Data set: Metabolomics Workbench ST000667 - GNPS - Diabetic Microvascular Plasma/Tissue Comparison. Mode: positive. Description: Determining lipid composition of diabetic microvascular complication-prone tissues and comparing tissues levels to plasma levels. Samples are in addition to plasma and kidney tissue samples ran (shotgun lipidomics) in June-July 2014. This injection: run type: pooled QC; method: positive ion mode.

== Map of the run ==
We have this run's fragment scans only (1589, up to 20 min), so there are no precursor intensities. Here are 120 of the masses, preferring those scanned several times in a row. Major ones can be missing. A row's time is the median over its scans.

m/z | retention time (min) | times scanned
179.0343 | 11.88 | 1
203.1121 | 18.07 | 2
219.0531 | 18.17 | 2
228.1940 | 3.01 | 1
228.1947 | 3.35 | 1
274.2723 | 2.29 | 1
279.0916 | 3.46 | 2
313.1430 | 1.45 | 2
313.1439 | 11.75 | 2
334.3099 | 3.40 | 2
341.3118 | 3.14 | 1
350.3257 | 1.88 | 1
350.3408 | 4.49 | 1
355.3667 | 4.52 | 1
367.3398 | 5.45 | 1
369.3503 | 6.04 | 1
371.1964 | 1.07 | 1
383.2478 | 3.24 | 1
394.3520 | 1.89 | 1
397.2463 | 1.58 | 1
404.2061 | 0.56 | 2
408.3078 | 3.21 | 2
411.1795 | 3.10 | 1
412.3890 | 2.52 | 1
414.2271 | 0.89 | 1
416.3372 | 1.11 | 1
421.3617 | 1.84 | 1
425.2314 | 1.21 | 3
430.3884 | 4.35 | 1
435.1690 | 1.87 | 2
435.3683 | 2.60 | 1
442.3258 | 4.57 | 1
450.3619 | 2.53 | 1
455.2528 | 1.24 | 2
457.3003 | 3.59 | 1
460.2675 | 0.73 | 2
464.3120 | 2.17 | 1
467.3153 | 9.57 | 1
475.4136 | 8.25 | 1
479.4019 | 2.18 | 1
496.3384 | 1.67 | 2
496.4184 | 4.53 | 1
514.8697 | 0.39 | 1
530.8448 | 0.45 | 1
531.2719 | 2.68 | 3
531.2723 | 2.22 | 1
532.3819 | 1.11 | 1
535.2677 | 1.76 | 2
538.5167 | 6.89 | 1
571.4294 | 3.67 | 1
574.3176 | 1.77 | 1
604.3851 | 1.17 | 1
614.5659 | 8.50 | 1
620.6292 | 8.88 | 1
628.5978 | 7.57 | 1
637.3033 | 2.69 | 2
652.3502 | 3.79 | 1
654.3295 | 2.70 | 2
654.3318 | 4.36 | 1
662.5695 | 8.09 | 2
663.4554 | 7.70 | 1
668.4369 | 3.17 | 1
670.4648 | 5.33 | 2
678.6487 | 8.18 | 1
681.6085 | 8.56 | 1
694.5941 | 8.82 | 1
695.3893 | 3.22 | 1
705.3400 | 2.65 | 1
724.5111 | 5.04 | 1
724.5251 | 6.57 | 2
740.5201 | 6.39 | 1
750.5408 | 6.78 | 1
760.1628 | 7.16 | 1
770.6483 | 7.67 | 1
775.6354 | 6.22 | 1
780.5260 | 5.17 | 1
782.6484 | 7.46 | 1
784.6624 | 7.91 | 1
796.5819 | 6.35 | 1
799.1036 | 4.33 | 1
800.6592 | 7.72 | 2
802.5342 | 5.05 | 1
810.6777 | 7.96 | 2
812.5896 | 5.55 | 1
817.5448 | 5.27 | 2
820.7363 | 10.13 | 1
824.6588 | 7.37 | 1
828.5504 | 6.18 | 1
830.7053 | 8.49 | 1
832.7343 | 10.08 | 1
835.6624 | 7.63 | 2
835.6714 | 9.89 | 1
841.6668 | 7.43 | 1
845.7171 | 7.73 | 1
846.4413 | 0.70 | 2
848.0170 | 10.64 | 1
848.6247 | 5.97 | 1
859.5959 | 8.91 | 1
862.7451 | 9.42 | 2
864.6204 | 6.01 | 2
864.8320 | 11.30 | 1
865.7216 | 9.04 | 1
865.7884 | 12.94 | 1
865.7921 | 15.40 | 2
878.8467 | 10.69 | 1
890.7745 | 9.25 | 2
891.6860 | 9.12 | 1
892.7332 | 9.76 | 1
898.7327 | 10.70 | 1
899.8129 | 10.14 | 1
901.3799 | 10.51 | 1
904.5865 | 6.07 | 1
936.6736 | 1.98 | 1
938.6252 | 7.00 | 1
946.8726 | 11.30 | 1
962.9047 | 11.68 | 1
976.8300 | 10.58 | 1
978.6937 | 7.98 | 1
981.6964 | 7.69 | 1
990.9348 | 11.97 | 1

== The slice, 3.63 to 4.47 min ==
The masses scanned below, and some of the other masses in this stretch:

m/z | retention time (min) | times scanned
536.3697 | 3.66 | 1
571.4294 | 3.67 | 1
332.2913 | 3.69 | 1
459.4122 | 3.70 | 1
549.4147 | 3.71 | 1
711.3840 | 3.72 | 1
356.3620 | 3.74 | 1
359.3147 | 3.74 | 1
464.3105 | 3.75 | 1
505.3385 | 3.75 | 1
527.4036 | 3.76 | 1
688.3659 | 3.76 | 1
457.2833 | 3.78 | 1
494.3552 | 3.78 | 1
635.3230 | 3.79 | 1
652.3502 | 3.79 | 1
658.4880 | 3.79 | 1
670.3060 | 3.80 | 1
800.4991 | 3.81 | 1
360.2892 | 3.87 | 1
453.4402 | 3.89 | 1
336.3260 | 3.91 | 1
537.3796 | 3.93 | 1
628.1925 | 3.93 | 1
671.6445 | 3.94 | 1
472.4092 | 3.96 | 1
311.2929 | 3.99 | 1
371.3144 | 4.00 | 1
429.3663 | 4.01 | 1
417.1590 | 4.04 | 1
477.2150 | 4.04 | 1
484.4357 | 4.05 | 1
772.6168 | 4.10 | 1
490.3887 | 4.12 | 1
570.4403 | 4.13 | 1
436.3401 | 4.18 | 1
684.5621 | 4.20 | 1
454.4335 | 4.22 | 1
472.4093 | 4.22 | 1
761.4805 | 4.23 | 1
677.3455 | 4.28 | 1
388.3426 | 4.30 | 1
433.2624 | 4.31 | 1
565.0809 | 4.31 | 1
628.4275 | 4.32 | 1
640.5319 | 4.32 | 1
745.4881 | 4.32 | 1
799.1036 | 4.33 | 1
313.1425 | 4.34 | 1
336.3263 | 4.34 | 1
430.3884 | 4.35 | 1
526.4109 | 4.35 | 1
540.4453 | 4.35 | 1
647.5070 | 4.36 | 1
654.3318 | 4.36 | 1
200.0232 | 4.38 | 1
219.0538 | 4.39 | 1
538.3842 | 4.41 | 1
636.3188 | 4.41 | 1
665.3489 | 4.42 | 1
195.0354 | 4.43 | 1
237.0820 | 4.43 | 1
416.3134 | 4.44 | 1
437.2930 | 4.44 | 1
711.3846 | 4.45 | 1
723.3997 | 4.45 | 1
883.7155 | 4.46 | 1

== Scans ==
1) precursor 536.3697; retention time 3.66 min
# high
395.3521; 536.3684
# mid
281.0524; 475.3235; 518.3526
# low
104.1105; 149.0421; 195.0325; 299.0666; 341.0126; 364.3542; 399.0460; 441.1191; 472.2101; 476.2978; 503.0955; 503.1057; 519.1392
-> [M+H]+ of LPE 22:1, C27H54NO7P (rule-based lipid annotation).
Assigned peaks: 395.3521: C25H47O3+; 536.3684: precursor

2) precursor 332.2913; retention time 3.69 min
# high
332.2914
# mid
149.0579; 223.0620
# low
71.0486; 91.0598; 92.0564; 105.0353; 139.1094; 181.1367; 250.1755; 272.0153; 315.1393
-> Ion formula C20H39NNaO+; adduct and structure open. Another ion of the same compound would help confirm this.

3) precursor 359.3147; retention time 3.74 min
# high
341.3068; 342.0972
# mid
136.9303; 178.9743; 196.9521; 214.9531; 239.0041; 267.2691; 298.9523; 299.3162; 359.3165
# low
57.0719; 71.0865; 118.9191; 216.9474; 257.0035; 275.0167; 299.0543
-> A weak lead: MG 18:0, C21H42O4, [M+H]+.

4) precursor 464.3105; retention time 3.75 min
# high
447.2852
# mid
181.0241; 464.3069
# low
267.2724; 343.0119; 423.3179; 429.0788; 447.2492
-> Candidate ion formulas, none certain: C25H42N3O5+ 0.70. Assuming C25H42N3O5+: peaks explained: 447.2852 C25H39N2O5+, 181.0241 C7H5N2O4+. Losses from the precursor: NH3 to 447.2852.

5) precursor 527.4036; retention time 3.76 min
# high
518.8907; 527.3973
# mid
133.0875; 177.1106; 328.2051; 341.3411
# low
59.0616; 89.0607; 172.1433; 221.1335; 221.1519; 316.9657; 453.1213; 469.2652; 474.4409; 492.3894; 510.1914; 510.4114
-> Low-mass fragments fit 172.1433 C8H18N3O+, 89.0607 C4H9O2+. Often a marker: 89.0607 (polyethylene glycol unit); isomers are possible.

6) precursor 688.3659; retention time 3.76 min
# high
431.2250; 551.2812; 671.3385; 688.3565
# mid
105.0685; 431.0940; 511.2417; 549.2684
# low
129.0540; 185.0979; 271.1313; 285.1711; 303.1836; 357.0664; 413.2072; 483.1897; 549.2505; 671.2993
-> Losses from the precursor: NH3 to 671.3385.

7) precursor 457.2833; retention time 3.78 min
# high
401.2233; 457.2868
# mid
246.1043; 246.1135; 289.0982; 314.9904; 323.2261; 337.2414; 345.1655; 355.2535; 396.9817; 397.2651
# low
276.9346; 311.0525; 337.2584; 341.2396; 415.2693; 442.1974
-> Losses from the precursor: C4H8 to 401.2233, C2H4O2 to 397.2651.

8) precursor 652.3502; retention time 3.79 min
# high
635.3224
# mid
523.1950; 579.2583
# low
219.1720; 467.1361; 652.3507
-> Best ion formula, uncertain: C34H56NO7P2+.
Assigned peaks: 467.1361: C22H29O7P2+; 635.3224: C34H53O7P2+ (NH3 lost); 652.3507: precursor

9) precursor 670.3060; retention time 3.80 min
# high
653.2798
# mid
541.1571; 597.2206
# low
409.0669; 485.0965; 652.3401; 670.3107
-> Candidate ion formulas, none certain: C36H45N3NaO8+ 0.08. Losses from the precursor: NH3 to 653.2798.

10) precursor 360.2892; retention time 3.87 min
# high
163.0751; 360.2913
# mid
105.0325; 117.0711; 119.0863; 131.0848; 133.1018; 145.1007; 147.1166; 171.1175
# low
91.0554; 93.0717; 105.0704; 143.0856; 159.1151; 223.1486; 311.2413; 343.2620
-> A weak lead: FA 22:6 methyl ester, C23H34O2, [M+NH4]+. This scan alone may not settle the call.
Assigned peaks: 105.0325: C7H5O+; 105.0704: C8H9+; 119.0863: C9H11+; 131.0848: C10H11+; 133.1018: C10H13+; 143.0856: C11H11+; 145.1007: C11H13+; 147.1166: C11H15+; 163.0751: C10H11O2+; 171.1175: C13H15+; 343.2620: C23H35O2+ (NH3 lost); 360.2913: precursor

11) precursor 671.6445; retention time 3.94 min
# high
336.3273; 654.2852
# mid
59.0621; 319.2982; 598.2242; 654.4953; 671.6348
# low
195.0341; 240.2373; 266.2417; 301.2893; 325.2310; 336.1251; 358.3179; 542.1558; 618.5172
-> Ion formula C44H83N2O2+; adduct and structure open. This scan alone may not settle the call.

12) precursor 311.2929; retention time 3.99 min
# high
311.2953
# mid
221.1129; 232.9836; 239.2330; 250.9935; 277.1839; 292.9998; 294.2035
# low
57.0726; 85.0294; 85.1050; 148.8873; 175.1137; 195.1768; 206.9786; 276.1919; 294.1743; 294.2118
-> Best ion formula, uncertain: C20H39O2+.

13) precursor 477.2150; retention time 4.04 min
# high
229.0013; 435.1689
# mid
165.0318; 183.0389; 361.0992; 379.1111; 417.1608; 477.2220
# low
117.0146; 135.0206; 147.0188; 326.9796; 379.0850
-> Best ion formula, uncertain: C22H39O7P2+.
Assigned peaks: 135.0206: C4H8O3P+; 165.0318: C5H10O4P+; 229.0013: C5H11O6P2+; 417.1608: C19H31O6P2+ (C3H8O lost); 435.1689: C19H33O7P2+ (C3H6 lost)

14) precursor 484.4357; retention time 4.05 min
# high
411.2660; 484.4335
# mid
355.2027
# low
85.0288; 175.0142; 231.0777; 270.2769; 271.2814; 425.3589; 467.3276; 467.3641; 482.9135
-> Best ion formula, uncertain: C29H58NO4+.

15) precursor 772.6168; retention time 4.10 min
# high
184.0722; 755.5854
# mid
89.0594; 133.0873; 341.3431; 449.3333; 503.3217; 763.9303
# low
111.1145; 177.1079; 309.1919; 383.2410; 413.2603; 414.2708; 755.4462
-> [M+H]+ of PC O-36:2, C44H86NO7P (rule-based lipid annotation).
Assigned peaks: 184.0722: C5H15NO4P+; 341.3431: C22H45O2+

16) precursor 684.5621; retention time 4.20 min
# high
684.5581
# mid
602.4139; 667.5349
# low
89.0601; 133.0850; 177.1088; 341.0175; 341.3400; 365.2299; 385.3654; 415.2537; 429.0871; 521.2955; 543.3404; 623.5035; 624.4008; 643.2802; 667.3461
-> Losses from the precursor: NH3 to 667.5349. Low-mass fragments fit 89.0601 C4H9O2+.

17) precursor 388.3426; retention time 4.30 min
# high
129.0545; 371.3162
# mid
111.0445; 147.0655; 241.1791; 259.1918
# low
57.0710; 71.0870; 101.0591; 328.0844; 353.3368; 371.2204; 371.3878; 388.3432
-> Likely Di(2-ethylhexyl) adipate, CCCCC(CC)COC(=O)CCCCC(=O)OCC(CC)CCCC or a close isomer (C22H42O4, [M+NH4]+).
Possible structures for C22H42O4 [M+NH4]+ (probability): Di(2-ethylhexyl) adipate, CCCCC(CC)COC(=O)CCCCC(=O)OCC(CC)CCCC 0.42; Dioctyl adipate, CCCCCCCCOC(=O)CCCCC(=O)OCCCCCCCC 0.07; none of these 0.51
Assigned peaks: 101.0591: C5H9O2+; 111.0445: C6H7O2+; 129.0545: C6H9O3+; 147.0655: C6H11O4+; 259.1918: C14H27O4+; 371.3162: C22H43O4+ (NH3 lost); 388.3432: precursor

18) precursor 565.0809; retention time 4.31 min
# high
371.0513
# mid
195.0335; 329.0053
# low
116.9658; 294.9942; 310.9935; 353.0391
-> Candidate ion formulas, none certain: C16H27N2O16P2+ 0.21.

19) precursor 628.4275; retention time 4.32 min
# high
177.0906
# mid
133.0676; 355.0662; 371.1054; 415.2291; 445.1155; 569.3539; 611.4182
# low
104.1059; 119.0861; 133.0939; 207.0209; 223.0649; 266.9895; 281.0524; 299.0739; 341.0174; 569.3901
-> Ion C32H64NNaO7P+, likely [M+Na]+ of C32H64NO7P; structure open. This scan alone may not settle the call.
Assigned peaks: 177.0906: C11H13O2+; 569.3539: C29H55NaO7P+ (C3H9N lost); 569.3901: C30H59NaO6P+ (C2H5NO lost)

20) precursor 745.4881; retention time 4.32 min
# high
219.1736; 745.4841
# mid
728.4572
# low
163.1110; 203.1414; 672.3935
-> Tentatively CC(C)(C)c1cc(Cn2c(=O)n(Cc3cc(C(C)(C)C)c(O)c(C(C)(C)C)c3)c(=O)n(Cc3cc(C(C)(C)C)c(O)c(C(C)(C)C)c3)c2=O)ccc1O (C44H61N3O6, [M+NH4]+).
Possible structures for C44H61N3O6 [M+NH4]+ (probability): CC(C)(C)c1cc(Cn2c(=O)n(Cc3cc(C(C)(C)C)c(O)c(C(C)(C)C)c3)c(=O)n(Cc3cc(C(C)(C)C)c(O)c(C(C)(C)C)c3)c2=O)ccc1O 0.67; none of these 0.33
Assigned peaks: 163.1110: C11H15O+; 219.1736: C15H23O+; 728.4572: C44H62N3O6+ (NH3 lost); 745.4841: precursor

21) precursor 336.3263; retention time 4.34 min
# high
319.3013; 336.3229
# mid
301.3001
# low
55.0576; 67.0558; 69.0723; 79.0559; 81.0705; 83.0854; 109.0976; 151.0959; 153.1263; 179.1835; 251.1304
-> Ion formula C22H42NO+; adduct and structure open. This scan alone may not settle the call.
Assigned peaks: 81.0705: C6H9+; 83.0854: C6H11+; 319.3013: C22H39O+ (NH3 lost); 336.3229: precursor

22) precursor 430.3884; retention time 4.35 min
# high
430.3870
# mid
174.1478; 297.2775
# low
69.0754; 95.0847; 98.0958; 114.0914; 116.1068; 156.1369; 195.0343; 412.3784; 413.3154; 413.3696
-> Ion C25H52NO4+, likely [M+H]+ of C25H51NO4; structure open. Likely class: Fatty Acyls.
Possible structures for C25H51NO4 [M+H]+ (probability): CCCCCCCCCCCCCCCC(=O)OC(C)CN(CC(C)O)CC(C)O (in silico) 0.17; none of these 0.83
Assigned peaks: 95.0847: C7H11+; 98.0958: C6H12N+; 114.0914: C6H12NO+; 174.1478: C9H20NO2+; 297.2775: C19H37O2+; 412.3784: C25H50NO3+ (H2O lost); 430.3870: precursor

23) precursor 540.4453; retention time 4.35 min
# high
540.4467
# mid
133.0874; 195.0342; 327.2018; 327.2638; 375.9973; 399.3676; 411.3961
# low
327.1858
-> Candidate ion formulas, none certain: C32H59N3NaO2+ 0.20.

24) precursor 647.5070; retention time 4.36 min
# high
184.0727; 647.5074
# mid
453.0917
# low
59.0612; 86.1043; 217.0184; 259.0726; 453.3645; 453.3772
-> Level 3: SM 30:1;O2 | C35H71N2O6P | [M+H]+.
Assigned peaks: 184.0727: C5H15NO4P+; 647.5074: precursor

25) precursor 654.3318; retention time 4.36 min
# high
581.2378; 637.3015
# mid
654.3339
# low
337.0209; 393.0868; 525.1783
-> Best ion formula, uncertain: C33H54NO8P2+. This scan alone may not settle the call.
Possible structures for C33H50O8P2 [M+NH4]+ (probability): CC(C)(C)c1ccc(OP2(=O)OCC3(CO2)COP(=O)(Oc2ccc(C(C)(C)C)cc2C(C)(C)C)OC3)c(C(C)(C)C)c1 0.39; none of these 0.61
Assigned peaks: 525.1783: C25H35O8P2+; 637.3015: C33H51O8P2+ (NH3 lost); 654.3339: precursor

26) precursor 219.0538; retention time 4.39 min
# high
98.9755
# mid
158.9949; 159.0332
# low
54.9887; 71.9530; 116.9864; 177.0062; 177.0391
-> Reads as metal adduct ion.

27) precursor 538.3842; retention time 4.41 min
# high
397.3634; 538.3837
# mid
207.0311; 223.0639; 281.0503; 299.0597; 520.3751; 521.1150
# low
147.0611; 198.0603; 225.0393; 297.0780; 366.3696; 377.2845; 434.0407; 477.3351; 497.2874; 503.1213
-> Lipid: LPE 22:0 (C27H56NO7P, [M+H]+).
Assigned peaks: 477.3351: C25H50O6P+ (C2H7NO lost); 520.3751: C27H55NO6P+ (H2O lost); 538.3837: precursor

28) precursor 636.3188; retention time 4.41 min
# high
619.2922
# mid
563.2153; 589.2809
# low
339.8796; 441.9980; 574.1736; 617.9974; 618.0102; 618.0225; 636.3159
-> Candidate ion formulas, none certain: C38H46F3NO2P+ 0.12; C39H46ClF3NO+ 0.12. Losses from the precursor: NH3 to 619.2922.

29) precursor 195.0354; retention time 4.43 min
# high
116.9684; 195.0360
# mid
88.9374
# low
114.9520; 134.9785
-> Reads as inorganic or metal-containing ion.

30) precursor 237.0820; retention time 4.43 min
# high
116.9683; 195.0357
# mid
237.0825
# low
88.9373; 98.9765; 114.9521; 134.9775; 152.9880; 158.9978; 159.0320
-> Reads as inorganic or metal-containing ion.

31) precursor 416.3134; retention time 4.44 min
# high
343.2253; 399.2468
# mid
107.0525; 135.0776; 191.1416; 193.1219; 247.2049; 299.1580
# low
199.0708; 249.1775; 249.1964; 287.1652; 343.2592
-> Ion formula C26H42NO3+; adduct and structure open. This scan alone may not settle the call.

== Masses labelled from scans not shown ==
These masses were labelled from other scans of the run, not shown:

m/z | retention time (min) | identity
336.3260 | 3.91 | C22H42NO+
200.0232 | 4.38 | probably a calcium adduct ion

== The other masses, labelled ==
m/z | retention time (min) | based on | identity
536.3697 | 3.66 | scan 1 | LPE 22:1, C27H54NO7P [M+H]+
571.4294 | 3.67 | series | probably a PEG-type polymer or detergent, in a series 44.026 Da apart in neutral mass
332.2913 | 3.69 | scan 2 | probably C20H39NNaO+
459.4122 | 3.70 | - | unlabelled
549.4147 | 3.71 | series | probably a PEG-type polymer or detergent, in a series 44.026 Da apart in neutral mass
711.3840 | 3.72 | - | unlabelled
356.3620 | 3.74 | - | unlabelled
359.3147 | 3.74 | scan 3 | tentatively MG 18:0, C21H42O4 [M+H]+
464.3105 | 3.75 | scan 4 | unlabelled
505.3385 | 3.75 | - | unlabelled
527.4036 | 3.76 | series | probably a PEG-type polymer or detergent, in a series 44.026 Da apart in neutral mass
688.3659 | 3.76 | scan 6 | unlabelled
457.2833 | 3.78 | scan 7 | unlabelled
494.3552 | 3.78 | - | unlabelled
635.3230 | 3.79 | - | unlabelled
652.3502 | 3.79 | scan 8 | tentatively C34H56NO7P2+
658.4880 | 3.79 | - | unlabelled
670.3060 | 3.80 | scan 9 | unlabelled
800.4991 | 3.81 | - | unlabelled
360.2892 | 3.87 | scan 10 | tentatively FA 22:6 methyl ester, C23H34O2 [M+NH4]+
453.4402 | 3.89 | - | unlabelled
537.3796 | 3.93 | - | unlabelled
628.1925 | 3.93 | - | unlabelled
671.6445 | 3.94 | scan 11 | probably C44H83N2O2+
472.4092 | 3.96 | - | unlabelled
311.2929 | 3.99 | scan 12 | tentatively C20H39O2+
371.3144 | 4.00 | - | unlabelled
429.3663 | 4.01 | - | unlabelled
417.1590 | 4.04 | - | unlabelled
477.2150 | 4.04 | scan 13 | tentatively C22H39O7P2+
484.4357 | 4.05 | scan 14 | tentatively C29H58NO4+
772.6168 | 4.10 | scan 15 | PC O-36:2, C44H86NO7P [M+H]+
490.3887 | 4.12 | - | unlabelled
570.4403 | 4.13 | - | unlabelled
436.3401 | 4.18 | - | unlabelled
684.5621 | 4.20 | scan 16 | unlabelled
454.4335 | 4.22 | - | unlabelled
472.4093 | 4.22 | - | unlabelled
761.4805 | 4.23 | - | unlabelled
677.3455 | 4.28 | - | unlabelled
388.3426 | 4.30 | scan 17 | likely Di(2-ethylhexyl) adipate or an isomer, C22H42O4 [M+NH4]+, usually a lab contaminant
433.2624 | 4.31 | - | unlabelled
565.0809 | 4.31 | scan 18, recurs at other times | unlabelled (perhaps background, or a peak's tail)
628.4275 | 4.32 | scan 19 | probably C32H64NO7P [M+Na]+
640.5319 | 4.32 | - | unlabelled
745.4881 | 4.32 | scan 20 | tentatively CC(C)(C)c1cc(Cn2c(=O)n(Cc3cc(C(C)(C)C)c(O)c(C(C)(C)C)c3)c(=O)n(Cc3cc(C(C)(C)C)c(O)c(C(C)(C)C)c3)c2=O)ccc1O, C44H61N3O6 [M+NH4]+, usually a lab contaminant
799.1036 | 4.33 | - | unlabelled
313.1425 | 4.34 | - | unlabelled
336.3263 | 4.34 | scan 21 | probably C22H42NO+
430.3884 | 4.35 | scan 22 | probably C25H51NO4 [M+H]+
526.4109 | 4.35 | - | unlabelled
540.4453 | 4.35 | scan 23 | unlabelled
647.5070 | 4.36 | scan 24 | SM 30:1;O2, C35H71N2O6P [M+H]+
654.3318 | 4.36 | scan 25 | tentatively C33H54NO8P2+
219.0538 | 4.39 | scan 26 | probably a metal adduct ion
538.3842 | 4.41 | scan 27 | LPE 22:0, C27H56NO7P [M+H]+
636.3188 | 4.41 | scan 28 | unlabelled
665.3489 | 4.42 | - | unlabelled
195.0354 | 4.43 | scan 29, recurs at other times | probably an inorganic or metal-containing ion (perhaps background, or a peak's tail)
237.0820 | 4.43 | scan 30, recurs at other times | probably an inorganic or metal-containing ion (perhaps background, or a peak's tail)
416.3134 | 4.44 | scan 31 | probably C26H42NO3+
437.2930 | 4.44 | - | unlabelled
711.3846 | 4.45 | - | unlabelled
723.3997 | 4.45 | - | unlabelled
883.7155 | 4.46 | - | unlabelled